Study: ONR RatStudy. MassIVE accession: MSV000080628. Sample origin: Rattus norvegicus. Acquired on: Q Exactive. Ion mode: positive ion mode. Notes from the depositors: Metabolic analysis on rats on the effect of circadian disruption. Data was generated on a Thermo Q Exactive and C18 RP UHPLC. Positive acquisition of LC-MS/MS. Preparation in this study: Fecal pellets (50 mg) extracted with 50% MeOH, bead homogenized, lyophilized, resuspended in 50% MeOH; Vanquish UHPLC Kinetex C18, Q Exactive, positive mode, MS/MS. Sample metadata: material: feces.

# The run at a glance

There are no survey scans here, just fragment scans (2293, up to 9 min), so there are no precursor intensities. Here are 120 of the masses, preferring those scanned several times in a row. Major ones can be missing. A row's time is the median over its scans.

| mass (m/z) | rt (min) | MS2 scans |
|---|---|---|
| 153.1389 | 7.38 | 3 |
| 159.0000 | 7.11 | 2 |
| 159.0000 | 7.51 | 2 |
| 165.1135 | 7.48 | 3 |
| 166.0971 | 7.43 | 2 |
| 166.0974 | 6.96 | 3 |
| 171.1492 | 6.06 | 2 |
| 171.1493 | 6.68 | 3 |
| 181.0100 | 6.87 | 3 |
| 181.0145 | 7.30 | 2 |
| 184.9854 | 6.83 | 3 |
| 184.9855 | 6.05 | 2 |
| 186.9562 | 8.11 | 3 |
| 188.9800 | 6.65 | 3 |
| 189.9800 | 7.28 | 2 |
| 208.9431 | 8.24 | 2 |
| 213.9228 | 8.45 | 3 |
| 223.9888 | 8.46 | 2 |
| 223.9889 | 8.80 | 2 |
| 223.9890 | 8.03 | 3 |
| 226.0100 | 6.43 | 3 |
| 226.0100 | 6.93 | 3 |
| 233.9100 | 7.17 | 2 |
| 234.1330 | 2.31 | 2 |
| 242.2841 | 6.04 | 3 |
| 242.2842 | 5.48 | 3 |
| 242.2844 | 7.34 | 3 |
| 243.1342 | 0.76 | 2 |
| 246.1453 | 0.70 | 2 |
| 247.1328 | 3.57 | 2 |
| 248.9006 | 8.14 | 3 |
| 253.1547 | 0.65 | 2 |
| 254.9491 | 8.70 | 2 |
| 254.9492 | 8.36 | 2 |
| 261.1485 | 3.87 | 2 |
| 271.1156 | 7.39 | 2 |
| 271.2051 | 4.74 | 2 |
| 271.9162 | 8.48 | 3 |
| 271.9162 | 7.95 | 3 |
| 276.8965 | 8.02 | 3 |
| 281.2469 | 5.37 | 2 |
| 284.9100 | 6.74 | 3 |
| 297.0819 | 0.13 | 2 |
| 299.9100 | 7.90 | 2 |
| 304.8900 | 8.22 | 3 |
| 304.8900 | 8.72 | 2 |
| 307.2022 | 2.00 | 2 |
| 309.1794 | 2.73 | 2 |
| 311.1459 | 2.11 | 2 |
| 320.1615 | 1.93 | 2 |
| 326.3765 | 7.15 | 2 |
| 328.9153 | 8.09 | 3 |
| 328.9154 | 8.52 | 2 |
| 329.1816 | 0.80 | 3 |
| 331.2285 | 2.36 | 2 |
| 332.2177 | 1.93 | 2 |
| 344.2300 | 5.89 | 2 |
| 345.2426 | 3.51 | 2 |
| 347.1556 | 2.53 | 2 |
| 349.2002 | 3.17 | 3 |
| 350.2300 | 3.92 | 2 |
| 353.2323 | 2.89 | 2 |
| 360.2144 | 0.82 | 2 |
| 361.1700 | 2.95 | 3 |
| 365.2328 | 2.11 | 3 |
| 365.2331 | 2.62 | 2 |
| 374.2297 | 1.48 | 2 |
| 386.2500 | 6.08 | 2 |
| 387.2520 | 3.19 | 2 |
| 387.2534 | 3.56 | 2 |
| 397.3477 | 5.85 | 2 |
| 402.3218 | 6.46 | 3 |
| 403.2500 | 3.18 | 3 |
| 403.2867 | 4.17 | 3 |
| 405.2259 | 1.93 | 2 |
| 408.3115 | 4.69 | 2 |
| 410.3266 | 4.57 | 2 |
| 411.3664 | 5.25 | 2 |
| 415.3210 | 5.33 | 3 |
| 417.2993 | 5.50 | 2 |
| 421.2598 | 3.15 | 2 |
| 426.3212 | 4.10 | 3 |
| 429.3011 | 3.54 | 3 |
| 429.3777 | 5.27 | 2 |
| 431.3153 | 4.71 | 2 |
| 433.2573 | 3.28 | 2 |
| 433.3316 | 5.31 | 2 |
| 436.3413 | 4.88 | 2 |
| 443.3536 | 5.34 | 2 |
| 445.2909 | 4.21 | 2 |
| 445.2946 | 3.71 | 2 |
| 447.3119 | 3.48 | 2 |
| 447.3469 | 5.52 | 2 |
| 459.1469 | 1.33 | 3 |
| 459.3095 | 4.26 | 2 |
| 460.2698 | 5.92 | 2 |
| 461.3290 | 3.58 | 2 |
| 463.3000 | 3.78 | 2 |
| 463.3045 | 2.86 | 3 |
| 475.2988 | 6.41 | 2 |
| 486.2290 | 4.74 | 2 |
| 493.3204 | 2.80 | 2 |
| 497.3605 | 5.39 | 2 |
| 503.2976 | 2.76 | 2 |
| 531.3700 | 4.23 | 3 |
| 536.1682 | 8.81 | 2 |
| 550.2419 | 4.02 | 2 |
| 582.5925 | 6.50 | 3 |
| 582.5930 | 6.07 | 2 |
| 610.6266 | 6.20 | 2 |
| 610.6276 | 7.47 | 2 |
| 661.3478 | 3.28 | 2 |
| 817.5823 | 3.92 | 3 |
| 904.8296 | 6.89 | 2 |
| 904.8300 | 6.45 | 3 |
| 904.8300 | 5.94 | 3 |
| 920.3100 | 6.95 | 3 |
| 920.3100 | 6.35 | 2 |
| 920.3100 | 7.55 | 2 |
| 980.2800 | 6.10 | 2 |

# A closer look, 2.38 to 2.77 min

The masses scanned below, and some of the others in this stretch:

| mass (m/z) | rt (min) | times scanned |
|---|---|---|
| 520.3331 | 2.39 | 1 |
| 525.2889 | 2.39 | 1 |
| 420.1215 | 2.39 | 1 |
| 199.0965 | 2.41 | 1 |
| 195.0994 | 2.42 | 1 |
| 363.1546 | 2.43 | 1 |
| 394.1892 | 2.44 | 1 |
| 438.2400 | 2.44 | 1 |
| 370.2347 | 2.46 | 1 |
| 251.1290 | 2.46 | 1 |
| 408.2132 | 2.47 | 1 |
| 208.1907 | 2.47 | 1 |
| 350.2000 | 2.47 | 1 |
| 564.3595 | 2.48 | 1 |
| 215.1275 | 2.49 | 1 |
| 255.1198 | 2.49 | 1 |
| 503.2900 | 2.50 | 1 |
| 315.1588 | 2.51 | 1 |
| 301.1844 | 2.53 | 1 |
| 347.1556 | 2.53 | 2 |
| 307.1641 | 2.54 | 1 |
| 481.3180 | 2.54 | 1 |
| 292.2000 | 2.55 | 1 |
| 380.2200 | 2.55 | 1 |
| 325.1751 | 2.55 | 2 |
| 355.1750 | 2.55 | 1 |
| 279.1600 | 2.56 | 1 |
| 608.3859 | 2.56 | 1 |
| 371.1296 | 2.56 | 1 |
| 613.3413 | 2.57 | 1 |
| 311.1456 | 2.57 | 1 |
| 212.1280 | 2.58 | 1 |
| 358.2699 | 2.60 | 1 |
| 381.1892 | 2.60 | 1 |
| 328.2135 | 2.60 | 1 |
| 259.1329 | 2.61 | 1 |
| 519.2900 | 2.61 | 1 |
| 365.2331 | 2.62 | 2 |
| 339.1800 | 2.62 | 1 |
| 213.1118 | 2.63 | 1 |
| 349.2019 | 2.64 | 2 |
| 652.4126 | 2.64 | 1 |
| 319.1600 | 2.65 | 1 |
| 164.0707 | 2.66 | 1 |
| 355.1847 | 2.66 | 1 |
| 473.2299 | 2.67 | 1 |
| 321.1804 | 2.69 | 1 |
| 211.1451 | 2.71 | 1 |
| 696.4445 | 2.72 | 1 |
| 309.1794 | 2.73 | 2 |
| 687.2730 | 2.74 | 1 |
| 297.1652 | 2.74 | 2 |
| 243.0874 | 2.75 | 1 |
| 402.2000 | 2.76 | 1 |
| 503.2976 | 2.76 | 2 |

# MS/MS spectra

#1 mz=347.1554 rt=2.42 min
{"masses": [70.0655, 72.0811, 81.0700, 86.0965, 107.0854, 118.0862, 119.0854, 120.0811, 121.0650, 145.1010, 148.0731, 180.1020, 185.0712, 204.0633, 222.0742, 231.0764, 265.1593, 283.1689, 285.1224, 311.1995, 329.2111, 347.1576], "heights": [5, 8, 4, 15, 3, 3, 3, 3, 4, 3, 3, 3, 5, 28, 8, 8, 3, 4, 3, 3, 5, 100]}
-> Small ions: 145.1010 C11H13+, 120.0811 C8H10N+, 119.0854 C9H11+, 118.0862 C5H12NO2+, 107.0854 C8H11+, 86.0965 C5H12N+, 81.0700 C6H9+, 72.0811 C4H10N+, 70.0655 C4H8N+. Possible markers: 86.0965 (leucine or isoleucine immonium), 70.0655 (proline immonium).

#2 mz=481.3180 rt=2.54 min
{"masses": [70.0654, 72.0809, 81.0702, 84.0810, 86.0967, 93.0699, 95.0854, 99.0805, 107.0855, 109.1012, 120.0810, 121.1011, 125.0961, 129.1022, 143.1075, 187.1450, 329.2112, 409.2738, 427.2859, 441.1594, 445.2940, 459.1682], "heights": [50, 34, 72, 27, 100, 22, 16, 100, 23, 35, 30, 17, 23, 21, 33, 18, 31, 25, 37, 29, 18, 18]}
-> Ranked ion formulas (unconfirmed): C28H41N4O3+ 0.16. Precursor loses 3 H2O to 427.2859. Small ions: 143.1075 C8H15O2+, 120.0810 C8H10N+, 109.1012 C8H13+, 107.0855 C8H11+, 95.0854 C7H11+, 93.0699 C7H9+, 86.0967 C5H12N+, 84.0810 C5H10N+, 81.0702 C6H9+, 72.0809 C4H10N+, 70.0654 C4H8N+. Possible markers: 120.0810 (phenylalanine immonium), 86.0967 (leucine or isoleucine immonium), 84.0810 (lysine or pipecolate immonium).

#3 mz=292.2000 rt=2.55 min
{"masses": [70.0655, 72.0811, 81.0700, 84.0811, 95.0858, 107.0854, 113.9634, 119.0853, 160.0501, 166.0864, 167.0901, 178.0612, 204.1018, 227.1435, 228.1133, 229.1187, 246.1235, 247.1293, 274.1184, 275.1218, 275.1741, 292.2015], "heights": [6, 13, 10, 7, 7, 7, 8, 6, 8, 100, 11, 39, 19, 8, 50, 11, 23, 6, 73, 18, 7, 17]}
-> Ion formula probably C16H26N3O2+. A better scan would help confirm this.

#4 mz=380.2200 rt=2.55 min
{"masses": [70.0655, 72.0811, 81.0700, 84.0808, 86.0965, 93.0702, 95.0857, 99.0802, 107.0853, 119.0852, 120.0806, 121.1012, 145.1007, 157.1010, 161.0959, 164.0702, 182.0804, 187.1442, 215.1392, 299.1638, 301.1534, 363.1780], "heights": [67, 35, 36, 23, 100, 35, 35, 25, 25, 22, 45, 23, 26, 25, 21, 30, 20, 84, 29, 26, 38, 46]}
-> Tentatively Thr-Ile-Phe, CCC(C)C(NC(=O)C(N)C(C)O)C(=O)NC(Cc1ccccc1)C(=O)O or a related isomer (C19H29N3O5, [M+H]+). Class: Polypeptides. A better scan would help confirm this.
Assigned peaks: 70.0655 C4H8N+ | 72.0811 C4H10N+ | 81.0700 C6H9+ | 84.0808 C5H10N+ | 86.0965 C5H12N+ | 93.0702 C7H9+ | 95.0857 C7H11+ | 99.0802 C6H11O+ | 107.0853 C8H11+ | 119.0852 C9H11+ | 120.0806 C8H10N+ | 145.1007 C11H13+ | 157.1010 C12H13+ | 161.0959 C11H13O+ | 164.0702 C9H10NO2+ | 182.0804 C9H12NO3+ | 187.1442 C9H19N2O2+ | 215.1392 C10H19N2O3+ | 301.1534 C17H21N2O3+
Structure candidates for C19H29N3O5 [M+H]+, most likely first: Thr-Ile-Phe, CCC(C)C(NC(=O)C(N)C(C)O)C(=O)NC(Cc1ccccc1)C(=O)O, p=0.35 | Thr-Leu-Phe, CC(C)CC(NC(=O)C(N)C(C)O)C(=O)NC(Cc1ccccc1)C(=O)O, p=0.06 | something else, p=0.59

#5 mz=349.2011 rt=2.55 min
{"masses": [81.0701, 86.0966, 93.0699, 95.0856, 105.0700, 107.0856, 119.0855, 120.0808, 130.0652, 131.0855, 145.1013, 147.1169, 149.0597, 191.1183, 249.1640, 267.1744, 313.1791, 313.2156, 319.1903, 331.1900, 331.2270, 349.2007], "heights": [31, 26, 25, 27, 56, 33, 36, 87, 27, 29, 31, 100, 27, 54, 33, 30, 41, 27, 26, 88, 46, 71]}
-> Ranked ion formulas (unconfirmed): C21H25N4O+ 0.10. Precursor loses H2O to 331.1900, CH2O to 319.1903, 2 H2O to 313.1791. Small ions: 147.1169 C11H15+, 145.1013 C11H13+, 131.0855 C10H11+, 130.0652 C9H8N+, 120.0808 C8H10N+, 119.0855 C9H11+, 107.0856 C8H11+, 105.0700 C8H9+, 95.0856 C7H11+, 93.0699 C7H9+, 86.0966 C5H12N+, 81.0701 C6H9+. Possible markers: 130.0652 (indole methylene), 120.0808 (phenylalanine immonium), 86.0966 (leucine or isoleucine immonium).

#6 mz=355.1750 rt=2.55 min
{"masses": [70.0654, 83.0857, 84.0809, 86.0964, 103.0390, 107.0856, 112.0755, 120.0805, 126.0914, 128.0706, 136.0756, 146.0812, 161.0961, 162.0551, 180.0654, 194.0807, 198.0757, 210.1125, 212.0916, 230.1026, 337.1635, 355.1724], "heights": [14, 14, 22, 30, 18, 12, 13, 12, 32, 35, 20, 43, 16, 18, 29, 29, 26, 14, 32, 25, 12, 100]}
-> Precursor loses H2O to 337.1635. Small ions: 146.0812 C6H12NO3+, 120.0805 C8H10N+, 107.0856 C8H11+, 103.0390 C4H7O3+, 86.0964 C5H12N+, 84.0809 C5H10N+, 83.0857 C6H11+, 70.0654 C4H8N+. Possible markers: 120.0805 (phenylalanine immonium), 86.0964 (leucine or isoleucine immonium), 84.0809 (lysine or pipecolate immonium).

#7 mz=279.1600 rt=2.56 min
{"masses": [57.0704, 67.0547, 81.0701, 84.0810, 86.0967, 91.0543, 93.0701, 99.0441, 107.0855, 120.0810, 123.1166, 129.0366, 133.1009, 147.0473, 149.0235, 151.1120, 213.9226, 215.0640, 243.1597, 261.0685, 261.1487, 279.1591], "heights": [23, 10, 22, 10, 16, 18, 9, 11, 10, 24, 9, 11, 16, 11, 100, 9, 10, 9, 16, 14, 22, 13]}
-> Precursor loses H2O to 261.1487, C6H10O4 to 133.1009. Small ions: 133.1009 C10H13+, 123.1166 C9H15+, 120.0810 C8H10N+, 107.0855 C8H11+, 93.0701 C7H9+, 91.0543 C7H7+, 86.0967 C5H12N+, 84.0810 C5H10N+, 81.0701 C6H9+, 67.0547 C5H7+, 57.0704 C4H9+. Possible markers: 120.0810 (phenylalanine immonium), 91.0543 (benzyl or tropylium), 86.0967 (leucine or isoleucine immonium).

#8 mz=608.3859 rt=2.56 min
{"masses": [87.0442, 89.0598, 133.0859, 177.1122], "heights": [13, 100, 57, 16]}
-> [M+NH4]+ of C26H54O14. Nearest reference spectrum HO-PEG13-OH, OCCOCCOCCOCCOCCOCCOCCOCCOCCOCCOCCOCCOCCO; the fit is partial, so an isomer is as likely.
Assigned peaks: 87.0442 C4H7O2+ | 89.0598 C4H9O2+ | 133.0859 C6H13O3+ | 177.1122 C8H17O4+

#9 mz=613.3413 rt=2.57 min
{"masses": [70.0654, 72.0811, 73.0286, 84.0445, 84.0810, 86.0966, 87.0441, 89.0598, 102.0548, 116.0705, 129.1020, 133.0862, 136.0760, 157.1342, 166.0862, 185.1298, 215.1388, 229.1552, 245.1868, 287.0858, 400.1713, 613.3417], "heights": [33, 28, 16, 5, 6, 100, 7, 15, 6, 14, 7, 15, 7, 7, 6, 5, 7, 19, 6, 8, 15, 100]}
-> Elutes with scan 8, and together they fit one molecule, C26H54O14, as [M+NH4]+ there and [M+Na]+ here. From this scan alone: Small ions: 157.1342 C8H17N2O+, 116.0705 C5H10NO2+, 102.0548 C4H8NO2+, 89.0598 C4H9O2+, 87.0441 C4H7O2+, 86.0966 C5H12N+, 84.0810 C5H10N+, 84.0445 C4H6NO+, 73.0286 C3H5O2+, 72.0811 C4H10N+, 70.0654 C4H8N+. Possible markers: 86.0966 (leucine or isoleucine immonium), 70.0654 (proline immonium).

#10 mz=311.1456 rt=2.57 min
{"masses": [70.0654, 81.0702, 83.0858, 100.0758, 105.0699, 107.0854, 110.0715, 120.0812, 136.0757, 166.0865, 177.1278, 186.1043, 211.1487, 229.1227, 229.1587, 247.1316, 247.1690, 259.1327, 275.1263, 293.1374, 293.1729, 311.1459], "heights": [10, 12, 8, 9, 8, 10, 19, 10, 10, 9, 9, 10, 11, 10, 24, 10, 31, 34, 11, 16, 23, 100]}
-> Small ions: 107.0854 C8H11+, 105.0699 C8H9+, 83.0858 C6H11+, 81.0702 C6H9+, 70.0654 C4H8N+. Possible markers: 70.0654 (proline immonium).

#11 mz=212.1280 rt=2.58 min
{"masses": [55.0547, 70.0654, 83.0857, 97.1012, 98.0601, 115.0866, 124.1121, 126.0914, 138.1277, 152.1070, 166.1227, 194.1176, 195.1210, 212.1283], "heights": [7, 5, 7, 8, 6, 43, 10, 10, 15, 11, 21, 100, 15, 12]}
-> Composition C11H18NO3+; not identified further.
Assigned peaks: 55.0547 C4H7+ | 70.0654 C4H8N+ | 83.0857 C6H11+ | 97.1012 C7H13+ | 98.0601 C5H8NO+ | 124.1121 C8H14N+ | 126.0914 C7H12NO+ | 138.1277 C9H16N+ | 152.1070 C9H14NO+ | 166.1227 C10H16NO+ | 194.1176 C11H16NO2+ | 212.1283 C11H18NO3+ precursor

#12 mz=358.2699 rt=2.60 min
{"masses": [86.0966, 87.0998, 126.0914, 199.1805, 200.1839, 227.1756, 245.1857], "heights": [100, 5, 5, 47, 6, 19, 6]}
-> C18H36N3O4+; most likely C18H35N3O4 as [M+H]+. No structure assigned.
Assigned peaks: 86.0966 C5H12N+ | 126.0914 C7H12NO+ | 199.1805 C11H23N2O+ | 227.1756 C12H23N2O2+ | 245.1857 C12H25N2O3+
Structure candidates for C18H35N3O4 [M+H]+, most likely first: Leu-leu-leu, CC(C)CC(N)C(=O)NC(CC(C)C)C(=O)NC(CC(C)C)C(=O)O, p=0.15 | Ile-Ile-Ile, CCC(C)C(N)C(=O)NC(C(=O)NC(C(=O)O)C(C)CC)C(C)CC, p=0.04 | something else, p=0.81

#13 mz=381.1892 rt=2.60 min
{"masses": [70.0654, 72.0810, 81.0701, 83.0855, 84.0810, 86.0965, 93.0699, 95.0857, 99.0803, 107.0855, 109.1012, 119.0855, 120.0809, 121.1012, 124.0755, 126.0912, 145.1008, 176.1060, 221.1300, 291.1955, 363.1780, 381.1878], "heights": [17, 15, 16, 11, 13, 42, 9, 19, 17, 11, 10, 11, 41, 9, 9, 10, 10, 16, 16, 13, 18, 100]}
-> Ranked ion formulas (unconfirmed): C15H29N2O9+ 0.12. Precursor loses H2O to 363.1780. Small ions: 145.1008 C11H13+, 120.0809 C8H10N+, 119.0855 C9H11+, 109.1012 C8H13+, 107.0855 C8H11+, 95.0857 C7H11+, 93.0699 C7H9+, 86.0965 C5H12N+, 84.0810 C5H10N+, 83.0855 C6H11+, 81.0701 C6H9+, 72.0810 C4H10N+, 70.0654 C4H8N+. Possible markers: 120.0809 (phenylalanine immonium), 86.0965 (leucine or isoleucine immonium), 84.0810 (lysine or pipecolate immonium).

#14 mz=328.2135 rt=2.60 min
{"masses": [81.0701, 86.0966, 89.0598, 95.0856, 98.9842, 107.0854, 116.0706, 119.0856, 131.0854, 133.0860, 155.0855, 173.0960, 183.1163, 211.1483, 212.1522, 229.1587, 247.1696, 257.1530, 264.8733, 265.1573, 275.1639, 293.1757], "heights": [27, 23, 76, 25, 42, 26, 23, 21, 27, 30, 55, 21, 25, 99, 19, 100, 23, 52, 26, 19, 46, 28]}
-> Composition C17H30NO5+; not identified further.
Assigned peaks: 81.0701 C6H9+ | 95.0856 C7H11+ | 107.0854 C8H11+ | 119.0856 C9H11+ | 131.0854 C10H11+ | 155.0855 C12H11+ | 173.0960 C12H13O+ | 183.1163 C14H15+ | 211.1483 C16H19+ | 229.1587 C16H21O+ | 247.1696 C16H23O2+ | 257.1530 C17H21O2+ | 275.1639 C17H23O3+ | 293.1757 C17H25O4+

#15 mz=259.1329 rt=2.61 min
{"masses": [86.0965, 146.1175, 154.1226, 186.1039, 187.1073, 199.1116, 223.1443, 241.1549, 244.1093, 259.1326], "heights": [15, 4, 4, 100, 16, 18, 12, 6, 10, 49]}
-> Precursor loses C2H4O2 to 199.1116. Small ions: 86.0965 C5H12N+.

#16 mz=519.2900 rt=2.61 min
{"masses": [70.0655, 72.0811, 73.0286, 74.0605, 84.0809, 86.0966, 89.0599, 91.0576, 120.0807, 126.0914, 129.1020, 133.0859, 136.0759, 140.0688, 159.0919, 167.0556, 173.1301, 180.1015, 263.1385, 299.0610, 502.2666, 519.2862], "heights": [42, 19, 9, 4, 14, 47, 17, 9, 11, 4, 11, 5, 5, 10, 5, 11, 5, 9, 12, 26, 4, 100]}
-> Small ions: 120.0807 C8H10N+, 89.0599 C4H9O2+, 86.0966 C5H12N+, 84.0809 C5H10N+, 74.0605 C3H8NO+, 73.0286 C3H5O2+, 72.0811 C4H10N+, 70.0655 C4H8N+. Possible markers: 120.0807 (phenylalanine immonium), 89.0599 (polyethylene glycol unit), 86.0966 (leucine or isoleucine immonium).

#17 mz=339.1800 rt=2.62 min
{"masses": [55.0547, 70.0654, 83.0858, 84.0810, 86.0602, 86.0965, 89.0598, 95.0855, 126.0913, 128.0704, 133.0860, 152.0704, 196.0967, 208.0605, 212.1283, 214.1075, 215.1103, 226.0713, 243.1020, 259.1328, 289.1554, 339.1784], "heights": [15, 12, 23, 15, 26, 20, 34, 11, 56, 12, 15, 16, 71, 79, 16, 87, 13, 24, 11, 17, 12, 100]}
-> Ranked ion formulas (unconfirmed): C12H28N4O5P+ 0.28. Small ions: 95.0855 C7H11+, 89.0598 C4H9O2+, 86.0965 C5H12N+, 86.0602 C4H8NO+, 84.0810 C5H10N+, 83.0858 C6H11+, 70.0654 C4H8N+, 55.0547 C4H7+. Possible markers: 89.0598 (polyethylene glycol unit), 86.0965 (leucine or isoleucine immonium), 84.0810 (lysine or pipecolate immonium).

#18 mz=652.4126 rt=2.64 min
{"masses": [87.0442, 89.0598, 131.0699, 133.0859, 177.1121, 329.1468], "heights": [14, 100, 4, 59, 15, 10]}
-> Tentative: HO-PEG14-OH (C28H58O15, [M+NH4]+), C(COCCO)OCCOCCOCCOCCOCCOCCOCCOCCOCCOCCOCCOCCO, or a close isomer.
Assigned peaks: 87.0442 C4H7O2+ | 89.0598 C4H9O2+ | 131.0699 C6H11O3+ | 133.0859 C6H13O3+ | 177.1121 C8H17O4+

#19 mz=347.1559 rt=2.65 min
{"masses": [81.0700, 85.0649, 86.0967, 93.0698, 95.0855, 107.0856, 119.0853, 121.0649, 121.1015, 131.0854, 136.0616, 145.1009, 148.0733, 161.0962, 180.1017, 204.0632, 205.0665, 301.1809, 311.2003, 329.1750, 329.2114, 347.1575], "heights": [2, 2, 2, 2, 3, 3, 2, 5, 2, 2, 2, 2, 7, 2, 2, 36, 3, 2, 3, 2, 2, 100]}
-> Small ions: 145.1009 C11H13+, 131.0854 C10H11+, 119.0853 C9H11+, 107.0856 C8H11+, 95.0855 C7H11+, 93.0698 C7H9+, 86.0967 C5H12N+, 81.0700 C6H9+.

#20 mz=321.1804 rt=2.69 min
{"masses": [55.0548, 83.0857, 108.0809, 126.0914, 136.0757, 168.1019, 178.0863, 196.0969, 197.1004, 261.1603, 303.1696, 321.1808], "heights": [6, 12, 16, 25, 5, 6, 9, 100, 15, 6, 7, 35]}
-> Ion formula probably C17H25N2O4+.
Assigned peaks: 55.0548 C4H7+ | 83.0857 C6H11+ | 108.0809 C7H10N+ | 126.0914 C7H12NO+ | 136.0757 C8H10NO+ | 168.1019 C9H14NO2+ | 178.0863 C10H12NO2+ | 196.0969 C10H14NO3+ | 261.1603 C15H21N2O2+ | 303.1696 C17H23N2O3+ | 321.1808 C17H25N2O4+ precursor

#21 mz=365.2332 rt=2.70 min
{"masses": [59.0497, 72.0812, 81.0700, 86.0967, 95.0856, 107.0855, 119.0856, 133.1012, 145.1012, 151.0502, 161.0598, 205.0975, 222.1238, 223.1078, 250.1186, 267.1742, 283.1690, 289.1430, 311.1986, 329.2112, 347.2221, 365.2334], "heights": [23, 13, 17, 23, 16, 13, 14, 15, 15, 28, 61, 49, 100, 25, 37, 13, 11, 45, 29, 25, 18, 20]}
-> Precursor loses H2O to 347.2221, 2 H2O to 329.2112. Small ions: 145.1012 C11H13+, 133.1012 C10H13+, 119.0856 C9H11+, 107.0855 C8H11+, 95.0856 C7H11+, 86.0967 C5H12N+, 81.0700 C6H9+, 72.0812 C4H10N+, 59.0497 C3H7O+. Possible markers: 86.0967 (leucine or isoleucine immonium).

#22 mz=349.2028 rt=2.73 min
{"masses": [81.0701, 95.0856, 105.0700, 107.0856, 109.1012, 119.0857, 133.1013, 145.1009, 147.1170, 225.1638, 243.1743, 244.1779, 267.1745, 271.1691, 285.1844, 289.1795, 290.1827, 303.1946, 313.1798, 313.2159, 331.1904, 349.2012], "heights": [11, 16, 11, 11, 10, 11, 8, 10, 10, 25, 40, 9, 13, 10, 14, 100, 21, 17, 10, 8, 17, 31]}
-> C20H29O5+; most likely C20H28O5 as [M+H]+. No structure assigned.
Assigned peaks: 81.0701 C6H9+ | 95.0856 C7H11+ | 105.0700 C8H9+ | 107.0856 C8H11+ | 109.1012 C8H13+ | 119.0857 C9H11+ | 133.1013 C10H13+ | 145.1009 C11H13+ | 147.1170 C11H15+ | 225.1638 C17H21+ | 243.1743 C17H23O+ | 267.1745 C19H23O+ | 271.1691 C18H23O2+ | 285.1844 C19H25O2+ | 289.1795 C18H25O3+ | 303.1946 C19H27O3+ | 313.1798 C20H25O3+ | 331.1904 C20H27O4+ | 349.2012 C20H29O5+ precursor
Structure candidates for C20H28O5 [M+H]+, most likely first: CC(=O)OC1CCC2(C)C(C1)CC1OC3OC(=O)C4(C)CCC2C1C34, p=0.05 | Gibberellin A53, C=C1CC23CC1(O)CCC2C1(C)CCCC(C)(C(=O)O)C1C3C(=O)O, p=0.05 | something else, p=0.90

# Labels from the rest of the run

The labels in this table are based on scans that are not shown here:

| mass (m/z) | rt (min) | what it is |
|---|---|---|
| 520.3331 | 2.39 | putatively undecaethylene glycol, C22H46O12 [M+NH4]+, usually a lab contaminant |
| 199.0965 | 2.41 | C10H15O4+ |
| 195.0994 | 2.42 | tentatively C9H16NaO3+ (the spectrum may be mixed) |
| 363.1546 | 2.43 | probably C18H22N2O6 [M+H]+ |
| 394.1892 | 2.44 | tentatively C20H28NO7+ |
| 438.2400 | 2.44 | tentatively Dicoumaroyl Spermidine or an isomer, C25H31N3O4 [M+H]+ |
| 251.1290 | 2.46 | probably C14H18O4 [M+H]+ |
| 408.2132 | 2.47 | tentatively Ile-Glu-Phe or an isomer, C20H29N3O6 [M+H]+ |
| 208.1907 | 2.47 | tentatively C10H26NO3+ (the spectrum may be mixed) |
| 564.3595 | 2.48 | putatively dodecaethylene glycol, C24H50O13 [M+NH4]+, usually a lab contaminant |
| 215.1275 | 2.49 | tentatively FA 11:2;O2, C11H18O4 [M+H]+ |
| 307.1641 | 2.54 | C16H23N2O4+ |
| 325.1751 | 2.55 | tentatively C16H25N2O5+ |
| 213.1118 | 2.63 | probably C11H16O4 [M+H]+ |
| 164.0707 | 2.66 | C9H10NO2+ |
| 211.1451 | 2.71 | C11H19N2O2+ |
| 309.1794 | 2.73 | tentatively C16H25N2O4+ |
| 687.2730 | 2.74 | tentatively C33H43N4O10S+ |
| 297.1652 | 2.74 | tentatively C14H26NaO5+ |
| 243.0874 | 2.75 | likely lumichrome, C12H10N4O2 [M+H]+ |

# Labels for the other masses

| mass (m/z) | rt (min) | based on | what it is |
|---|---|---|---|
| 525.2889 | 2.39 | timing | probably [M+Na]+ of the molecule that gives 520.3331 (putatively undecaethylene glycol), usually a lab contaminant |
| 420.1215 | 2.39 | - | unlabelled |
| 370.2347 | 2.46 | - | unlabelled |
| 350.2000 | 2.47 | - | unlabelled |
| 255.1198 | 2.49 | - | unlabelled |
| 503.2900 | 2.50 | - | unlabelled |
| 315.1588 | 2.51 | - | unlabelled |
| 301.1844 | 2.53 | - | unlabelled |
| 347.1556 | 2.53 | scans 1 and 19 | unlabelled |
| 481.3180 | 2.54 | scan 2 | unlabelled |
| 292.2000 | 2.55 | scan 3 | tentatively C16H26N3O2+ |
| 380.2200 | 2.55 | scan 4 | tentatively Thr-Ile-Phe or an isomer, C19H29N3O5 [M+H]+ |
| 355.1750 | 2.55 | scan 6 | unlabelled |
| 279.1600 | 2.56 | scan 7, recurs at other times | unlabelled (perhaps background, or a peak's tail) |
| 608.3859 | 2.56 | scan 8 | tentatively HO-PEG13-OH or an isomer, C26H54O14 [M+NH4]+, usually a lab contaminant |
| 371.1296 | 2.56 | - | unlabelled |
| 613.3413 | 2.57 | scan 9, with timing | probably [M+Na]+ of the molecule that gives 608.3859 (tentatively HO-PEG13-OH or an isomer), usually a lab contaminant |
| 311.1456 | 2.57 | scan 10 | unlabelled |
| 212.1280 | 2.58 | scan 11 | C11H18NO3+ |
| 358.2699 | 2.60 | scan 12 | probably C18H35N3O4 [M+H]+ |
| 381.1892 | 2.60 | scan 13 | unlabelled |
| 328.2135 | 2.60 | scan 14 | C17H30NO5+ |
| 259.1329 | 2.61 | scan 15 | unlabelled |
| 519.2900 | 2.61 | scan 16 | unlabelled |
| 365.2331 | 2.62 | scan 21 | unlabelled |
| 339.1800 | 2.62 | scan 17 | unlabelled |
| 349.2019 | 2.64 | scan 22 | probably C20H28O5 [M+H]+ |
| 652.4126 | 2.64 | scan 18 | tentatively HO-PEG14-OH or an isomer, C28H58O15 [M+NH4]+, usually a lab contaminant |
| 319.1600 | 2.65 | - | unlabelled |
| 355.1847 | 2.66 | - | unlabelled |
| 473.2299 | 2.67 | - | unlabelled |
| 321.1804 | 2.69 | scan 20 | tentatively C17H25N2O4+ |
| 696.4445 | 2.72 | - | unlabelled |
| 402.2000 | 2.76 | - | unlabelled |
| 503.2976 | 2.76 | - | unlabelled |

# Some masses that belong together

- At 2.39 min, 2 masses probably come from one molecule, putatively undecaethylene glycol (C22H46O12), usually a lab contaminant: 520.3331 [M+NH4]+ and 525.2889 [M+Na]+.
- At 2.56 min, 2 masses probably come from one molecule, tentatively HO-PEG13-OH or an isomer (C26H54O14), usually a lab contaminant: 608.3859 [M+NH4]+ and 613.3413 [M+Na]+.